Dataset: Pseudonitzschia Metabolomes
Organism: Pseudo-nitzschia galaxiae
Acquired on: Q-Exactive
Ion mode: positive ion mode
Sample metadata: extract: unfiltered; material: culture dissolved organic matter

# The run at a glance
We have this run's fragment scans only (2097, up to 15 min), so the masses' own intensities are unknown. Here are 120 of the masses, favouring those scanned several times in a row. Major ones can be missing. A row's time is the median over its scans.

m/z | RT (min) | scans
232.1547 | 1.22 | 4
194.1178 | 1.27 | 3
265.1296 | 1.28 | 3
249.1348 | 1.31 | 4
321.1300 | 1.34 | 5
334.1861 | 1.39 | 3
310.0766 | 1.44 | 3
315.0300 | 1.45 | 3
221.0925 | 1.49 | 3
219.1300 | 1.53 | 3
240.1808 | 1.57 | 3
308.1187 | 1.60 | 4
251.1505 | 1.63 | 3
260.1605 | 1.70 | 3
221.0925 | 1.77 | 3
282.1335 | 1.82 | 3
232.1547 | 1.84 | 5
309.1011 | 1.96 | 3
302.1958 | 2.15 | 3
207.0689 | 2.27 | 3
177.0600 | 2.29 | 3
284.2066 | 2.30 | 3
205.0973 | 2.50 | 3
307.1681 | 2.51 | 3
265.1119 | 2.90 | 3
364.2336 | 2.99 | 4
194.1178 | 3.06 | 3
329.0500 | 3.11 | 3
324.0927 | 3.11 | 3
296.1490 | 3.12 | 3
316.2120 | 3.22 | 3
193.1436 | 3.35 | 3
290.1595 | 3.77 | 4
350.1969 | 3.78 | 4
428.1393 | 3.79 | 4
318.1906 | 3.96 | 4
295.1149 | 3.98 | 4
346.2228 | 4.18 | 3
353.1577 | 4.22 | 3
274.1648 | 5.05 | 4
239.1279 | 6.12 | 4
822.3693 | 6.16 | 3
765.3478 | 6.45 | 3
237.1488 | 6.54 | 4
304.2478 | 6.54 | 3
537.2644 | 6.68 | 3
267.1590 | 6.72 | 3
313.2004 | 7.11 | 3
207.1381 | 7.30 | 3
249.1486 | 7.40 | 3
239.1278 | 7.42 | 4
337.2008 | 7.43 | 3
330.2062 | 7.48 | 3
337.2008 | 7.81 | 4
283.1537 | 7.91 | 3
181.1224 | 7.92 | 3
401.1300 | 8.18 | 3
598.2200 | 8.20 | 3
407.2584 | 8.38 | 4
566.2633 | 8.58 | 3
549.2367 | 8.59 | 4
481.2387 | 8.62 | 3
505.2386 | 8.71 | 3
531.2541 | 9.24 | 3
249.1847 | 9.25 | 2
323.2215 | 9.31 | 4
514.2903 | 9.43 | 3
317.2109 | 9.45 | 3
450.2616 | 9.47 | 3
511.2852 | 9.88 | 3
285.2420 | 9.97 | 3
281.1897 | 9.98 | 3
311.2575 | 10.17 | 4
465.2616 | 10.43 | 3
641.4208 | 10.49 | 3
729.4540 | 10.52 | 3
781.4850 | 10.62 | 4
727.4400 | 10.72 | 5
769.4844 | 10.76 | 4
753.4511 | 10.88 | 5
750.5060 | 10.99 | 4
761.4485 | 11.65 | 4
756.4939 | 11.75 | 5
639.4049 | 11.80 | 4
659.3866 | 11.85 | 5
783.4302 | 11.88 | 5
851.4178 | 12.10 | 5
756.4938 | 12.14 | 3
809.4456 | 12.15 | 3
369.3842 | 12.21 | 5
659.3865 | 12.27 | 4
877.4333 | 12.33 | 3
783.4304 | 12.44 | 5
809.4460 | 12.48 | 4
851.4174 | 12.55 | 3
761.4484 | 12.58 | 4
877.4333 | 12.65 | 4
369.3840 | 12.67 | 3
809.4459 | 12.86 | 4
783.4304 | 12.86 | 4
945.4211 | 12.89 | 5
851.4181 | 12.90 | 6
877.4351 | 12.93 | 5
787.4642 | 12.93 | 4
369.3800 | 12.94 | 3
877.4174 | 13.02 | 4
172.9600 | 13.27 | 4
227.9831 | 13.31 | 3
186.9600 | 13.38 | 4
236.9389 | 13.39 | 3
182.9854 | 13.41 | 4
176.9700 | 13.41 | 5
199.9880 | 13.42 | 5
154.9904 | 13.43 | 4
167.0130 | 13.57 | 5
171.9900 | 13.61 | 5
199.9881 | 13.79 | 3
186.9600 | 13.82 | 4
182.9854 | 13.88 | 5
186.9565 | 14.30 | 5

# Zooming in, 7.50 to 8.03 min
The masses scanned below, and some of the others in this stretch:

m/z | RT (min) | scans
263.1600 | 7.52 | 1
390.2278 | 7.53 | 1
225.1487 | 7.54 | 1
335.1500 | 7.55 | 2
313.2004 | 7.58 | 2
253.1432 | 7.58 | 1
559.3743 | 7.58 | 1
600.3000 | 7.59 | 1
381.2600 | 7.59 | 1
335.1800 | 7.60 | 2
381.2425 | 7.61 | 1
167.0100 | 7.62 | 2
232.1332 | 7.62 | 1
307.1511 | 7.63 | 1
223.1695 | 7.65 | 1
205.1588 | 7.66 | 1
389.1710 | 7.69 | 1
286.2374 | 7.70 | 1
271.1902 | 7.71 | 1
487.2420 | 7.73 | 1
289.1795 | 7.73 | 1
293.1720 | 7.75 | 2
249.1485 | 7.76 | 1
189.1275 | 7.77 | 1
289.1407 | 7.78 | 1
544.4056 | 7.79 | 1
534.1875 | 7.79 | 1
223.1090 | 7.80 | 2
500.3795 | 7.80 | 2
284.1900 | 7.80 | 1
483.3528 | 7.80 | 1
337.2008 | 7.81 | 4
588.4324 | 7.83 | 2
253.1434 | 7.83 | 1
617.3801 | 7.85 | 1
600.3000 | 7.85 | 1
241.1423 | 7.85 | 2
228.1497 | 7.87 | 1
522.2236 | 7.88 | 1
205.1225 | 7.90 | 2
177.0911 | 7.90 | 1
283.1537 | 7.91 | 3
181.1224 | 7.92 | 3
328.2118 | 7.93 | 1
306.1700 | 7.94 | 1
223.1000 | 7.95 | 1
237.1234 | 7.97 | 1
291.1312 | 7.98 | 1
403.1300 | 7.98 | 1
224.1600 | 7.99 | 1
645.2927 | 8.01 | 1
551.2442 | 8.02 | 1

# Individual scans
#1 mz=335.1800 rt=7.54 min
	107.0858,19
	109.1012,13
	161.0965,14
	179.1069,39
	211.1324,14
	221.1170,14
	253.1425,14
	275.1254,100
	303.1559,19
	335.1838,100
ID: Low-mass fragments fit 109.1012 C8H13+, 107.0858 C8H11+.

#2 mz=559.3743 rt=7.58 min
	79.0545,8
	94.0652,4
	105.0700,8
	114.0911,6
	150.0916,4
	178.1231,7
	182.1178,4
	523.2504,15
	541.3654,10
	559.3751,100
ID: Best ion formula, uncertain: C32H51N2O6+. Likely class: Steroids and steroid derivatives. A better scan would help confirm this.
Assigned peaks:
79.0545: C6H7+
94.0652: C6H8N+
105.0700: C8H9+
114.0911: C6H12NO+
150.0916: C9H12NO+
178.1231: C11H16NO+
182.1178: C10H16NO2+
541.3654: C32H49N2O5+ loss of H2O
559.3751: C32H51N2O6+ (precursor)

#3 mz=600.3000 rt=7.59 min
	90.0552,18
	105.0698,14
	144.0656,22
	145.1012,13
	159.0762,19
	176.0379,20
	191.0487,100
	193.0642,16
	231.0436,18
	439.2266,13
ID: Low-mass fragments fit 159.0762 C6H11N2O3+, 145.1012 C11H13+, 144.0656 C6H10NO3+, 105.0698 C8H9+, 90.0552 C3H8NO2+.

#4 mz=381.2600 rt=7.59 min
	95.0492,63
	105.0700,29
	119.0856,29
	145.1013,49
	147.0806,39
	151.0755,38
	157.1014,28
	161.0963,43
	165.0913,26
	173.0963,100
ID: Low-mass fragments fit 165.0913 C10H13O2+, 157.1014 C12H13+, 151.0755 C9H11O2+, 145.1013 C11H13+, 119.0856 C9H11+, 105.0700 C8H9+, 95.0492 C6H7O+. Tentative formulas, best first: C17H37N2O7+, score 0.12.

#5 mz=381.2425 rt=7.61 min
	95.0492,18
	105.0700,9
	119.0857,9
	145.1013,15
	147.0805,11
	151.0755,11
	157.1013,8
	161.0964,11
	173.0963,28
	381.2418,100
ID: The ion is C25H33O3+.
Assigned peaks:
95.0492: C6H7O+
105.0700: C8H9+
119.0857: C9H11+
145.1013: C11H13+
147.0805: C10H11O+
151.0755: C9H11O2+
157.1013: C12H13+
161.0964: C11H13O+
173.0963: C12H13O+
381.2418: C25H33O3+ (precursor)

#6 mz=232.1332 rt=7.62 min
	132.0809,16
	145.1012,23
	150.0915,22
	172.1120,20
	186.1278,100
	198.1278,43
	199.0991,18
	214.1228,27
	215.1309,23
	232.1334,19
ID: Likely formula C14H17NO2 ([M+H]+, ion C14H18NO2+).
Assigned peaks:
132.0809: C9H10N+
145.1012: C11H13+ loss of C3H5NO2
150.0915: C9H12NO+ loss of C5H6O
172.1120: C12H14N+ loss of C2H4O2
186.1278: C13H16N+ loss of CH2O2
199.0991: C13H13NO+•
214.1228: C14H16NO+ loss of H2O
215.1309: C14H17NO+•
232.1334: C14H18NO2+ (precursor)

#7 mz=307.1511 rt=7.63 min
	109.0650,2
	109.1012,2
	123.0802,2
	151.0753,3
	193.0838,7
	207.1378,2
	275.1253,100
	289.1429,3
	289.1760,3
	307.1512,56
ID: Best ion formula, uncertain: C15H24NaO5+. A better scan would help confirm this.
Assigned peaks:
193.0838: C9H14NaO3+
275.1253: C14H20NaO4+ loss of CH4O
307.1512: C15H24NaO5+ (precursor)
Chance of each structure for C15H24O5 [M+Na]+:
20% Dihydroartemisinin, CC1CCC2C(C)C(O)OC3OC4(C)CCC1C32OO4
9% CC1CCC2C(C)C(O)OC3OCC4(C)CC1C32OO4
7% CC(C=O)C1CCC(C)C2CCC3(C)OOC12C(O)O3
64% none of these

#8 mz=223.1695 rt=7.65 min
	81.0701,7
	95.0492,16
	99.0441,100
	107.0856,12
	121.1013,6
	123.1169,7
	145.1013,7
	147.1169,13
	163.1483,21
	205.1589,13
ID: The ion is C14H23O2+.
Assigned peaks:
81.0701: C6H9+
95.0492: C6H7O+
99.0441: C5H7O2+
107.0856: C8H11+
121.1013: C9H13+
123.1169: C9H15+
145.1013: C11H13+
147.1169: C11H15+ loss of C3H8O2
163.1483: C12H19+ loss of C2H4O2
205.1589: C14H21O+ loss of H2O

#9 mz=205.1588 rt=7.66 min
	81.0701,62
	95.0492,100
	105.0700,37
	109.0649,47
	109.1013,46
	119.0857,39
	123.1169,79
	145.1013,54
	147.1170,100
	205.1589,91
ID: The ion is C14H21O+.
Assigned peaks:
81.0701: C6H9+
95.0492: C6H7O+
105.0700: C8H9+
109.0649: C7H9O+ loss of C7H12
109.1013: C8H13+ loss of C6H8O
119.0857: C9H11+ loss of C5H10O
123.1169: C9H15+ loss of C5H6O
145.1013: C11H13+ loss of C3H8O
147.1170: C11H15+ loss of C3H6O
205.1589: C14H21O+ (precursor)

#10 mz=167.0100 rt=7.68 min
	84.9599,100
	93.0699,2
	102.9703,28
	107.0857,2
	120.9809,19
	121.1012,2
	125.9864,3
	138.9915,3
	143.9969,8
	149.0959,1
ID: Likely calcium adduct ion: CaC3H8N2O2Na+.

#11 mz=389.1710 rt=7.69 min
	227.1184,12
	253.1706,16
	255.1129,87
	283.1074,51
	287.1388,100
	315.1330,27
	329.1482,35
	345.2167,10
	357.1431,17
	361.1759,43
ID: [M+H]+ of C20H24N2O6; a weak lead is COC(=O)CCc1c(-c2[nH]c(C=O)c(C)c2CCC(=O)OC)[nH]c(C=O)c1C or something close to it.
Assigned peaks:
227.1184: C14H15N2O+
253.1706: C17H21N2+
255.1129: C15H15N2O2+
283.1074: C16H15N2O3+
287.1388: C16H19N2O3+
361.1759: C19H25N2O5+ loss of CO
Chance of each structure for C20H24N2O6 [M+H]+:
10% COC(=O)CCc1c(-c2[nH]c(C=O)c(C)c2CCC(=O)OC)[nH]c(C=O)c1C
9% COC(=O)CCc1c(C=O)[nH]c(-c2[nH]c(C=O)c(CCC(=O)OC)c2C)c1C
81% none of these

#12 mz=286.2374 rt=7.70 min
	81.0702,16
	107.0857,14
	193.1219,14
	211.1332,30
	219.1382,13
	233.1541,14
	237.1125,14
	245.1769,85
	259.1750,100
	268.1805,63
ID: Best ion formula, uncertain: C16H32NO3+. A better scan would help confirm this. Some main peaks are unassigned, so the spectrum may be mixed.

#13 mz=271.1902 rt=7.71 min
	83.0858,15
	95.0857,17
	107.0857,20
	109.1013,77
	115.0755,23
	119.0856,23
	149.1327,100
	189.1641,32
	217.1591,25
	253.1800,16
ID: Likely formula C15H26O4 ([M+H]+, ion C15H27O4+).
Assigned peaks:
83.0858: C6H11+
95.0857: C7H11+
107.0857: C8H11+
109.1013: C8H13+
115.0755: C6H11O2+
119.0856: C9H11+
149.1327: C11H17+
189.1641: C14H21+
217.1591: C15H21O+ loss of 3 H2O
253.1800: C15H25O3+ loss of H2O

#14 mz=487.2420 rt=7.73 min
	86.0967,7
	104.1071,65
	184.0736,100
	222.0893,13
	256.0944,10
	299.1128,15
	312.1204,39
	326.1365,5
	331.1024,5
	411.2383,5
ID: Low-mass fragments fit 104.1071 C5H14NO+, 86.0967 C5H12N+.

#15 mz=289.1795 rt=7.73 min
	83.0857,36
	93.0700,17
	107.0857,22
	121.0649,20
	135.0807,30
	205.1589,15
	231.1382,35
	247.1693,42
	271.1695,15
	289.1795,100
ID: The ion is C18H25O3+.
Assigned peaks:
83.0857: C6H11+
93.0700: C7H9+
107.0857: C8H11+
121.0649: C8H9O+
135.0807: C9H11O+
205.1589: C14H21O+ loss of C4H4O2
231.1382: C15H19O2+ loss of C3H6O
247.1693: C16H23O2+ loss of C2H2O
271.1695: C18H23O2+ loss of H2O
289.1795: C18H25O3+ (precursor)

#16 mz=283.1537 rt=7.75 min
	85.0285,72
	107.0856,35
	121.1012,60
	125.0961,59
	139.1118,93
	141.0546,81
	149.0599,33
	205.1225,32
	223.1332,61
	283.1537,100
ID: The ion is C15H23O5+.
Assigned peaks:
85.0285: C4H5O2+
107.0856: C8H11+
121.1012: C9H13+
125.0961: C8H13O+
139.1118: C9H15O+
141.0546: C7H9O3+
149.0599: C9H9O2+
205.1225: C13H17O2+ loss of C2H6O3
223.1332: C13H19O3+ loss of C2H4O2
283.1537: C15H23O5+ (precursor)

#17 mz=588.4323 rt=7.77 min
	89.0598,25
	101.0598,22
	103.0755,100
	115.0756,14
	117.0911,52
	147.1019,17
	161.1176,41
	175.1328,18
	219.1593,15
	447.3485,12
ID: Likely formula C28H58O11 ([M+NH4]+, ion C28H62NO11+). Likely class: Organooxygen compounds.
Assigned peaks:
89.0598: C4H9O2+
101.0598: C5H9O2+
103.0755: C5H11O2+
115.0756: C6H11O2+
117.0911: C6H13O2+
147.1019: C7H15O3+
161.1176: C8H17O3+
175.1328: C9H19O3+
219.1593: C11H23O4+

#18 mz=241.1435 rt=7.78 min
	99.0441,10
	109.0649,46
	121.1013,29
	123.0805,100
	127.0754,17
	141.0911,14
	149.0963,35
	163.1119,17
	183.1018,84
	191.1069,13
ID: The ion is C13H21O4+.
Assigned peaks:
99.0441: C5H7O2+
109.0649: C7H9O+
121.1013: C9H13+
123.0805: C8H11O+
127.0754: C7H11O2+
141.0911: C8H13O2+
149.0963: C10H13O+ loss of C3H8O3
163.1119: C11H15O+ loss of C2H6O3
183.1018: C10H15O3+ loss of C3H6O
191.1069: C12H15O2+

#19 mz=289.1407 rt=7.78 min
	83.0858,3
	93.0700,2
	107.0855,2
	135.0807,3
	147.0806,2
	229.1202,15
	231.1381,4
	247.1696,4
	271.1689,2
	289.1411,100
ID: Mass differences fit C2H4O2 to 229.1202. Low-mass fragments fit 135.0807 C9H11O+, 107.0855 C8H11+, 93.0700 C7H9+, 83.0858 C6H11+.

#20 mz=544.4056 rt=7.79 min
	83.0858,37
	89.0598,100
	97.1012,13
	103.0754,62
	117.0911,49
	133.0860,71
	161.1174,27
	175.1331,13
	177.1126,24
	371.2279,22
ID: Likely formula C26H54O10 ([M+NH4]+, ion C26H58NO10+).
Assigned peaks:
83.0858: C6H11+
89.0598: C4H9O2+
97.1012: C7H13+
103.0754: C5H11O2+
117.0911: C6H13O2+
133.0860: C6H13O3+
161.1174: C8H17O3+
175.1331: C9H19O3+
177.1126: C8H17O4+
371.2279: C16H35O9+
Chance of each structure for C26H54O10 [M+NH4]+:
10% OCCCCCCCCCCOCCOCCOCCOCCOCCOCCOCCOCCO (in silico)
4% CCCCCCCCC(O)COCCOCCOCCOCCOCCOCCOCCOCCO
86% none of these

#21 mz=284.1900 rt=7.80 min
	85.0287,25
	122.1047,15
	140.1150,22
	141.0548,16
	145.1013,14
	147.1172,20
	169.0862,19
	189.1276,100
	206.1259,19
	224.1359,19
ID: Low-mass fragments fit 147.1172 C11H15+.

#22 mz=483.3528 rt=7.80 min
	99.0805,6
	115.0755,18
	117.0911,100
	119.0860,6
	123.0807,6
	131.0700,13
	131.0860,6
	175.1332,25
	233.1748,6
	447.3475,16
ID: [M+H]+ of C24H50O9; best candidate, uncertain: PPG (8), CC(O)COC(C)COC(C)COC(C)COC(C)COC(C)COC(C)COC(C)CO.
Assigned peaks:
99.0805: C6H11O+
115.0755: C6H11O2+
117.0911: C6H13O2+
119.0860: C9H11+
123.0807: C8H11O+
131.0700: C6H11O3+
131.0860: C10H11+
175.1332: C9H19O3+
233.1748: C12H25O4+
Chance of each structure for C24H50O9 [M+H]+:
59% PPG (8), CC(O)COC(C)COC(C)COC(C)COC(C)COC(C)COC(C)COC(C)CO
6% CC(O)COC(C)COC(C)COC(C)COCC(C)OCC(C)OCC(C)OCC(C)O
6% OCCCOCCCOCCCOCCCOCCCOCCCOCCCOCCCO
29% none of these

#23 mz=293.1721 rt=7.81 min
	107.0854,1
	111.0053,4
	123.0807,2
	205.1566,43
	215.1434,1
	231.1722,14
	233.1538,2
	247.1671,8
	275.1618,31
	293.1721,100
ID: Elutes with scan 13, and the two masses fit one molecule, C15H26O4, as [M+H]+ there and [M+Na]+ here. That would make the ion C15H26NaO4+.
Assigned peaks:
111.0053: C3H4NaO3+
123.0807: C8H11O+
205.1566: C12H22NaO+ loss of C3H4O3
231.1722: C14H24NaO+ loss of CH2O3
233.1538: C15H21O2+
247.1671: C14H24NaO2+ loss of CH2O2
275.1618: C15H24NaO3+ loss of H2O
293.1721: C15H26NaO4+ (precursor)

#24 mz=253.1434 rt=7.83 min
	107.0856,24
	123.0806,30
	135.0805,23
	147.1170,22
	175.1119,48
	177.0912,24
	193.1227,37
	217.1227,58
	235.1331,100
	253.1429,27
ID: Likely formula C14H20O4 ([M+H]+, ion C14H21O4+).
Assigned peaks:
107.0856: C8H11+
123.0806: C8H11O+
135.0805: C9H11O+
147.1170: C11H15+
175.1119: C12H15O+ loss of C2H6O3
177.0912: C11H13O2+ loss of C3H8O2
193.1227: C12H17O2+ loss of C2H4O2
217.1227: C14H17O2+ loss of 2 H2O
235.1331: C14H19O3+ loss of H2O
253.1429: C14H21O4+ (precursor)

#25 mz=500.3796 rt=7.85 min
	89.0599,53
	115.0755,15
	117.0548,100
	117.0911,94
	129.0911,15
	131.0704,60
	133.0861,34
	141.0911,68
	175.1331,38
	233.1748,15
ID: Elutes with scan 22, and the two masses fit one molecule, C24H50O9, as [M+H]+ there and [M+NH4]+ here. [M+NH4]+ of C24H50O9; a weak lead is PPG (8), CC(O)COC(C)COC(C)COC(C)COC(C)COC(C)COC(C)COC(C)CO or something close to it. A better scan would help confirm this.
Assigned peaks:
89.0599: C4H9O2+
115.0755: C6H11O2+
117.0548: C5H9O3+
117.0911: C6H13O2+
129.0911: C7H13O2+
131.0704: C6H11O3+
133.0861: C6H13O3+
141.0911: C8H13O2+
175.1331: C9H19O3+
233.1748: C12H25O4+
Chance of each structure for C24H50O9 [M+NH4]+:
37% PPG (8), CC(O)COC(C)COC(C)COC(C)COC(C)COC(C)COC(C)COC(C)CO
63% none of these

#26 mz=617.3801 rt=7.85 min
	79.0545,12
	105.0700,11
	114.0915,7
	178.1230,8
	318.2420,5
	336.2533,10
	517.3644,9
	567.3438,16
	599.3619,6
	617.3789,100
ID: Low-mass fragments fit 114.0915 C6H12NO+, 105.0700 C8H9+, 79.0545 C6H7+. Tentative formulas, best first: C34H53N2O8+, score 0.46.

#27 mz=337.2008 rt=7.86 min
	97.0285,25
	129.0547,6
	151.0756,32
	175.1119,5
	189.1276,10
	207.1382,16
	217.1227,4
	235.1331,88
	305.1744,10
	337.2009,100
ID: Likely formula C19H28O5 ([M+H]+, ion C19H29O5+).
Assigned peaks:
97.0285: C5H5O2+
129.0547: C6H9O3+
151.0756: C9H11O2+
175.1119: C12H15O+
189.1276: C13H17O+
207.1382: C13H19O2+
217.1227: C14H17O2+
235.1331: C14H19O3+
305.1744: C18H25O4+ loss of CH4O
337.2009: C19H29O5+ (precursor)

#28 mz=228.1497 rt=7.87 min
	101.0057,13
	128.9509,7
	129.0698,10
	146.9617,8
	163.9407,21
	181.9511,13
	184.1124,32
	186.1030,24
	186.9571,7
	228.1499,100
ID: Best ion formula, uncertain: C14H18N3+. A better scan would help confirm this.

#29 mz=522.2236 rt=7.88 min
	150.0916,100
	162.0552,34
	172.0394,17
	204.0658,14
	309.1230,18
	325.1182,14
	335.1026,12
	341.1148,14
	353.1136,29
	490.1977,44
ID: Likely formula C28H31N3O7 ([M+H]+, ion C28H32N3O7+).
Assigned peaks:
150.0916: C9H12NO+
162.0552: C9H8NO2+
172.0394: C10H6NO2+
204.0658: C11H10NO3+
309.1230: C18H17N2O3+
325.1182: C18H17N2O4+
335.1026: C19H15N2O4+
353.1136: C19H17N2O5+
490.1977: C27H28N3O6+ loss of CH4O

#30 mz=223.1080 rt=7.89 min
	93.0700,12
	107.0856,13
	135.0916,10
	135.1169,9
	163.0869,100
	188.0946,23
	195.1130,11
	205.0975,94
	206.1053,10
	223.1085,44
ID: Likely formula C11H14N2O3 ([M+H]+, ion C11H15N2O3+).
Assigned peaks:
93.0700: C7H9+
107.0856: C8H11+
135.0916: C8H11N2+ loss of C3H4O3
135.1169: C10H15+ loss of CN2O3
163.0869: C9H11N2O+ loss of C2H4O2
188.0946: C11H12N2O+•
195.1130: C10H15N2O2+ loss of CO
205.0975: C11H13N2O2+ loss of H2O
206.1053: C11H14N2O2+•
223.1085: C11H15N2O3+ (precursor)

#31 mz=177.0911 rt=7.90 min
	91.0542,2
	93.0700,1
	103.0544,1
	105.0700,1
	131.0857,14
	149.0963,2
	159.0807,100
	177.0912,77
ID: The ion is C11H13O2+.
Assigned peaks:
131.0857: C10H11+ loss of CH2O2
159.0807: C11H11O+ loss of H2O
177.0912: C11H13O2+ (precursor)

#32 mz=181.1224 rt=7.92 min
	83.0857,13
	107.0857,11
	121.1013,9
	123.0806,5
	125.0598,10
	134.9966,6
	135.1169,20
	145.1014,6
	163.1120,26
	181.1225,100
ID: Formula C11H16O2, ion [M+H]+. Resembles Dihydroactinidiolide (CC1(C)CCCC2(C)OC(=O)C=C12) but not peak for peak; possibly an isomer.
Assigned peaks:
83.0857: C6H11+ loss of C5H6O2
107.0857: C8H11+ loss of C3H6O2
121.1013: C9H13+ loss of C2H4O2
123.0806: C8H11O+ loss of C3H6O
125.0598: C7H9O2+ loss of C4H8
135.1169: C10H15+ loss of CH2O2
145.1014: C11H13+ loss of 2 H2O
163.1120: C11H15O+ loss of H2O
181.1225: C11H17O2+ (precursor)

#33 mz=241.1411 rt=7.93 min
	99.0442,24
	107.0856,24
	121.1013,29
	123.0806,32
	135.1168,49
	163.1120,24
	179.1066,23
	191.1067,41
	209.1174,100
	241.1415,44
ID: Best ion formula, uncertain: C11H22NaO4+. Another ion of the same compound would help confirm this.
Assigned peaks:
99.0442: C5H7O2+
107.0856: C8H11+
121.1013: C9H13+
123.0806: C8H11O+
135.1168: C10H15+
163.1120: C11H15O+
241.1415: C11H22NaO4+ (precursor)

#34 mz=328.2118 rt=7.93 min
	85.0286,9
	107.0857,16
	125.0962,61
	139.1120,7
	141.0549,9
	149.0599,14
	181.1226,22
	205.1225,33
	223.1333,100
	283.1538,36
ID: Likely formula C17H26O5 ([M+NH4]+, ion C17H30NO5+).
Assigned peaks:
85.0286: C4H5O2+
107.0857: C8H11+
125.0962: C8H13O+
139.1120: C9H15O+
141.0549: C7H9O3+
149.0599: C9H9O2+
181.1226: C11H17O2+
223.1333: C13H19O3+
283.1538: C15H23O5+ loss of C2H7N

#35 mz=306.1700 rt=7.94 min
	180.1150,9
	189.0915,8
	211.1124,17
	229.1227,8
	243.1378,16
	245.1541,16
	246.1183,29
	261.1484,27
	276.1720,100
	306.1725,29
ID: Mass differences fit CH3NO to 261.1484. Tentative formulas, best first: C17H24NO4+, score 0.78. If C17H24NO4+: fragment formulas: 261.1484 C16H21O3+, 245.1541 C16H21O2+, 243.1378 C16H19O2+, 229.1227 C15H17O2+, 211.1124 C15H15O+, 189.0915 C12H13O2+.

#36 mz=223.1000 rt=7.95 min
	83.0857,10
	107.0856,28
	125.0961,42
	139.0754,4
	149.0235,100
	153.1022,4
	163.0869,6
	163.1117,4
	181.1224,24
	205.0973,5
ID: Best ion formula, uncertain: C9H19O4S+. This spectrum alone may not be enough to confirm it. Some main peaks are unassigned, so the spectrum may be mixed.

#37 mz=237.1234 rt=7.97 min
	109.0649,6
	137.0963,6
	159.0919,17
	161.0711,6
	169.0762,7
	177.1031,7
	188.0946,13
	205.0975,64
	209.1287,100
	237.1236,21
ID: Likely formula C12H16N2O3 ([M+H]+, ion C12H17N2O3+).
Assigned peaks:
109.0649: C7H9O+
137.0963: C9H13O+
159.0919: C10H11N2+ loss of C2H6O3
161.0711: C9H9N2O+ loss of C3H8O2
169.0762: C11H9N2+
177.1031: C10H13N2O+ loss of C2H4O2
188.0946: C11H12N2O+•
205.0975: C11H13N2O2+ loss of CH4O
209.1287: C11H17N2O2+ loss of CO
237.1236: C12H17N2O3+ (precursor)
Chance of each structure for C12H16N2O3 [M+H]+:
7% COCCN(C)c1ccc2c(c1)NC(=O)C2O
3% 8-methoxy-4-(2-methoxyethyl)-1,3-dihydroquinoxalin-2-one, COCCN1CC(=O)Nc2c(OC)cccc21
90% none of these

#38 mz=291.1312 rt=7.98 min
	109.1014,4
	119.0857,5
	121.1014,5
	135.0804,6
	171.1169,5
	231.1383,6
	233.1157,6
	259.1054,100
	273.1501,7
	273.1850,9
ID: Mass differences fit CH4O to 259.1054. Low-mass fragments fit 135.0804 C9H11O+.

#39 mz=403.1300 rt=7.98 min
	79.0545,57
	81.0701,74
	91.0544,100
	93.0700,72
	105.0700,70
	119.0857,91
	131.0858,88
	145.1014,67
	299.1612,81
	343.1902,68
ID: Low-mass fragments fit 145.1014 C11H13+, 131.0858 C10H11+, 119.0857 C9H11+, 105.0700 C8H9+, 93.0700 C7H9+, 91.0544 C7H7+, 81.0701 C6H9+, 79.0545 C6H7+.

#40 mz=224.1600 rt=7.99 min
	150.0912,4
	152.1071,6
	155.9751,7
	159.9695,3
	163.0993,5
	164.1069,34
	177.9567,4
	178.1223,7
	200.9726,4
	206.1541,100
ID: No annotation.

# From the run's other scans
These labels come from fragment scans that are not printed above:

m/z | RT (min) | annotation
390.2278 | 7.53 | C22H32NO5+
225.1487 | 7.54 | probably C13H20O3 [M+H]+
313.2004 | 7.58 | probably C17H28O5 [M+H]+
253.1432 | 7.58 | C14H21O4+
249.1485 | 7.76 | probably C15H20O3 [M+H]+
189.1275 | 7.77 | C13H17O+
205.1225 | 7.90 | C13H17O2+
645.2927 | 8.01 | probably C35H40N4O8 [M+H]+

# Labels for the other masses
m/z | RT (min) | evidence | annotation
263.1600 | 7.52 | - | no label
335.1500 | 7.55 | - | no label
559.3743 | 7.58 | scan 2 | tentatively C32H51N2O6+
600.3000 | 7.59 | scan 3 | no label
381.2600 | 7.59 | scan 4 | no label
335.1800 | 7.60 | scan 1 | no label
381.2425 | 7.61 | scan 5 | C25H33O3+
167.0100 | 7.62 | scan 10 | probably a calcium adduct ion
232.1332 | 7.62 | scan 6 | probably C14H17NO2 [M+H]+
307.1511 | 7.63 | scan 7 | tentatively C15H24NaO5+
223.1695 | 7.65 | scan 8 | C14H23O2+
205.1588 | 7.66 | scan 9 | C14H21O+
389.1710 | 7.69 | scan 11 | tentatively COC(=O)CCc1c(-c2[nH]c(C=O)c(C)c2CCC(=O)OC)[nH]c(C=O)c1C or an isomer, C20H24N2O6 [M+H]+
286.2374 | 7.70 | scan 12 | tentatively C16H32NO3+ (the spectrum may be mixed)
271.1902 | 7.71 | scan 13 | probably C15H26O4 [M+H]+
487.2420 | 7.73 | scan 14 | no label
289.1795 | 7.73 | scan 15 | C18H25O3+
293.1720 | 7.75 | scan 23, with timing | probably [M+Na]+ of the molecule that gives 271.1902 (C15H26O4)
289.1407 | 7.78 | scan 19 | no label
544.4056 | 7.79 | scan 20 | probably C26H54O10 [M+NH4]+
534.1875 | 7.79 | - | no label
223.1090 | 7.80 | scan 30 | probably C11H14N2O3 [M+H]+
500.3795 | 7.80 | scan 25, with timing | probably [M+NH4]+ of the molecule that gives 483.3528 (tentatively PPG (8)), usually a lab contaminant
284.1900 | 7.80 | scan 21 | no label
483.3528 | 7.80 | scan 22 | tentatively PPG (8), C24H50O9 [M+H]+, usually a lab contaminant
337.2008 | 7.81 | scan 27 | probably C19H28O5 [M+H]+
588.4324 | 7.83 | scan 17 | probably C28H58O11 [M+NH4]+
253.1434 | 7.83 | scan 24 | probably C14H20O4 [M+H]+
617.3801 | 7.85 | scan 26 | no label
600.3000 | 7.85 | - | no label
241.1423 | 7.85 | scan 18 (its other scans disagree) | C13H21O4+
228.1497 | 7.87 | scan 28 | tentatively C14H18N3+
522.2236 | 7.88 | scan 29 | probably C28H31N3O7 [M+H]+
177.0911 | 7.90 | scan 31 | C11H13O2+
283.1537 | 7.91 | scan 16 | C15H23O5+
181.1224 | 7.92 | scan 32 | tentatively Dihydroactinidiolide or an isomer, C11H16O2 [M+H]+
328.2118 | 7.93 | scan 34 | probably C17H26O5 [M+NH4]+
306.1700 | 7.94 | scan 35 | no label
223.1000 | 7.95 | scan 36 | tentatively C9H19O4S+ (the spectrum may be mixed)
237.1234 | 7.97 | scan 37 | probably C12H16N2O3 [M+H]+
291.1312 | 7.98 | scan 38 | no label
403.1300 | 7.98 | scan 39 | no label
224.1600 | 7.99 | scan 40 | no label
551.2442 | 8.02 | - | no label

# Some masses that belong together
- At 7.71 min, 2 masses probably come from one molecule, C15H26O4: 271.1902 [M+H]+ and 293.1720 [M+Na]+.
- At 7.80 min, 2 masses probably come from one molecule, tentatively PPG (8) (C24H50O9), usually a lab contaminant: 483.3528 [M+H]+ and 500.3795 [M+NH4]+.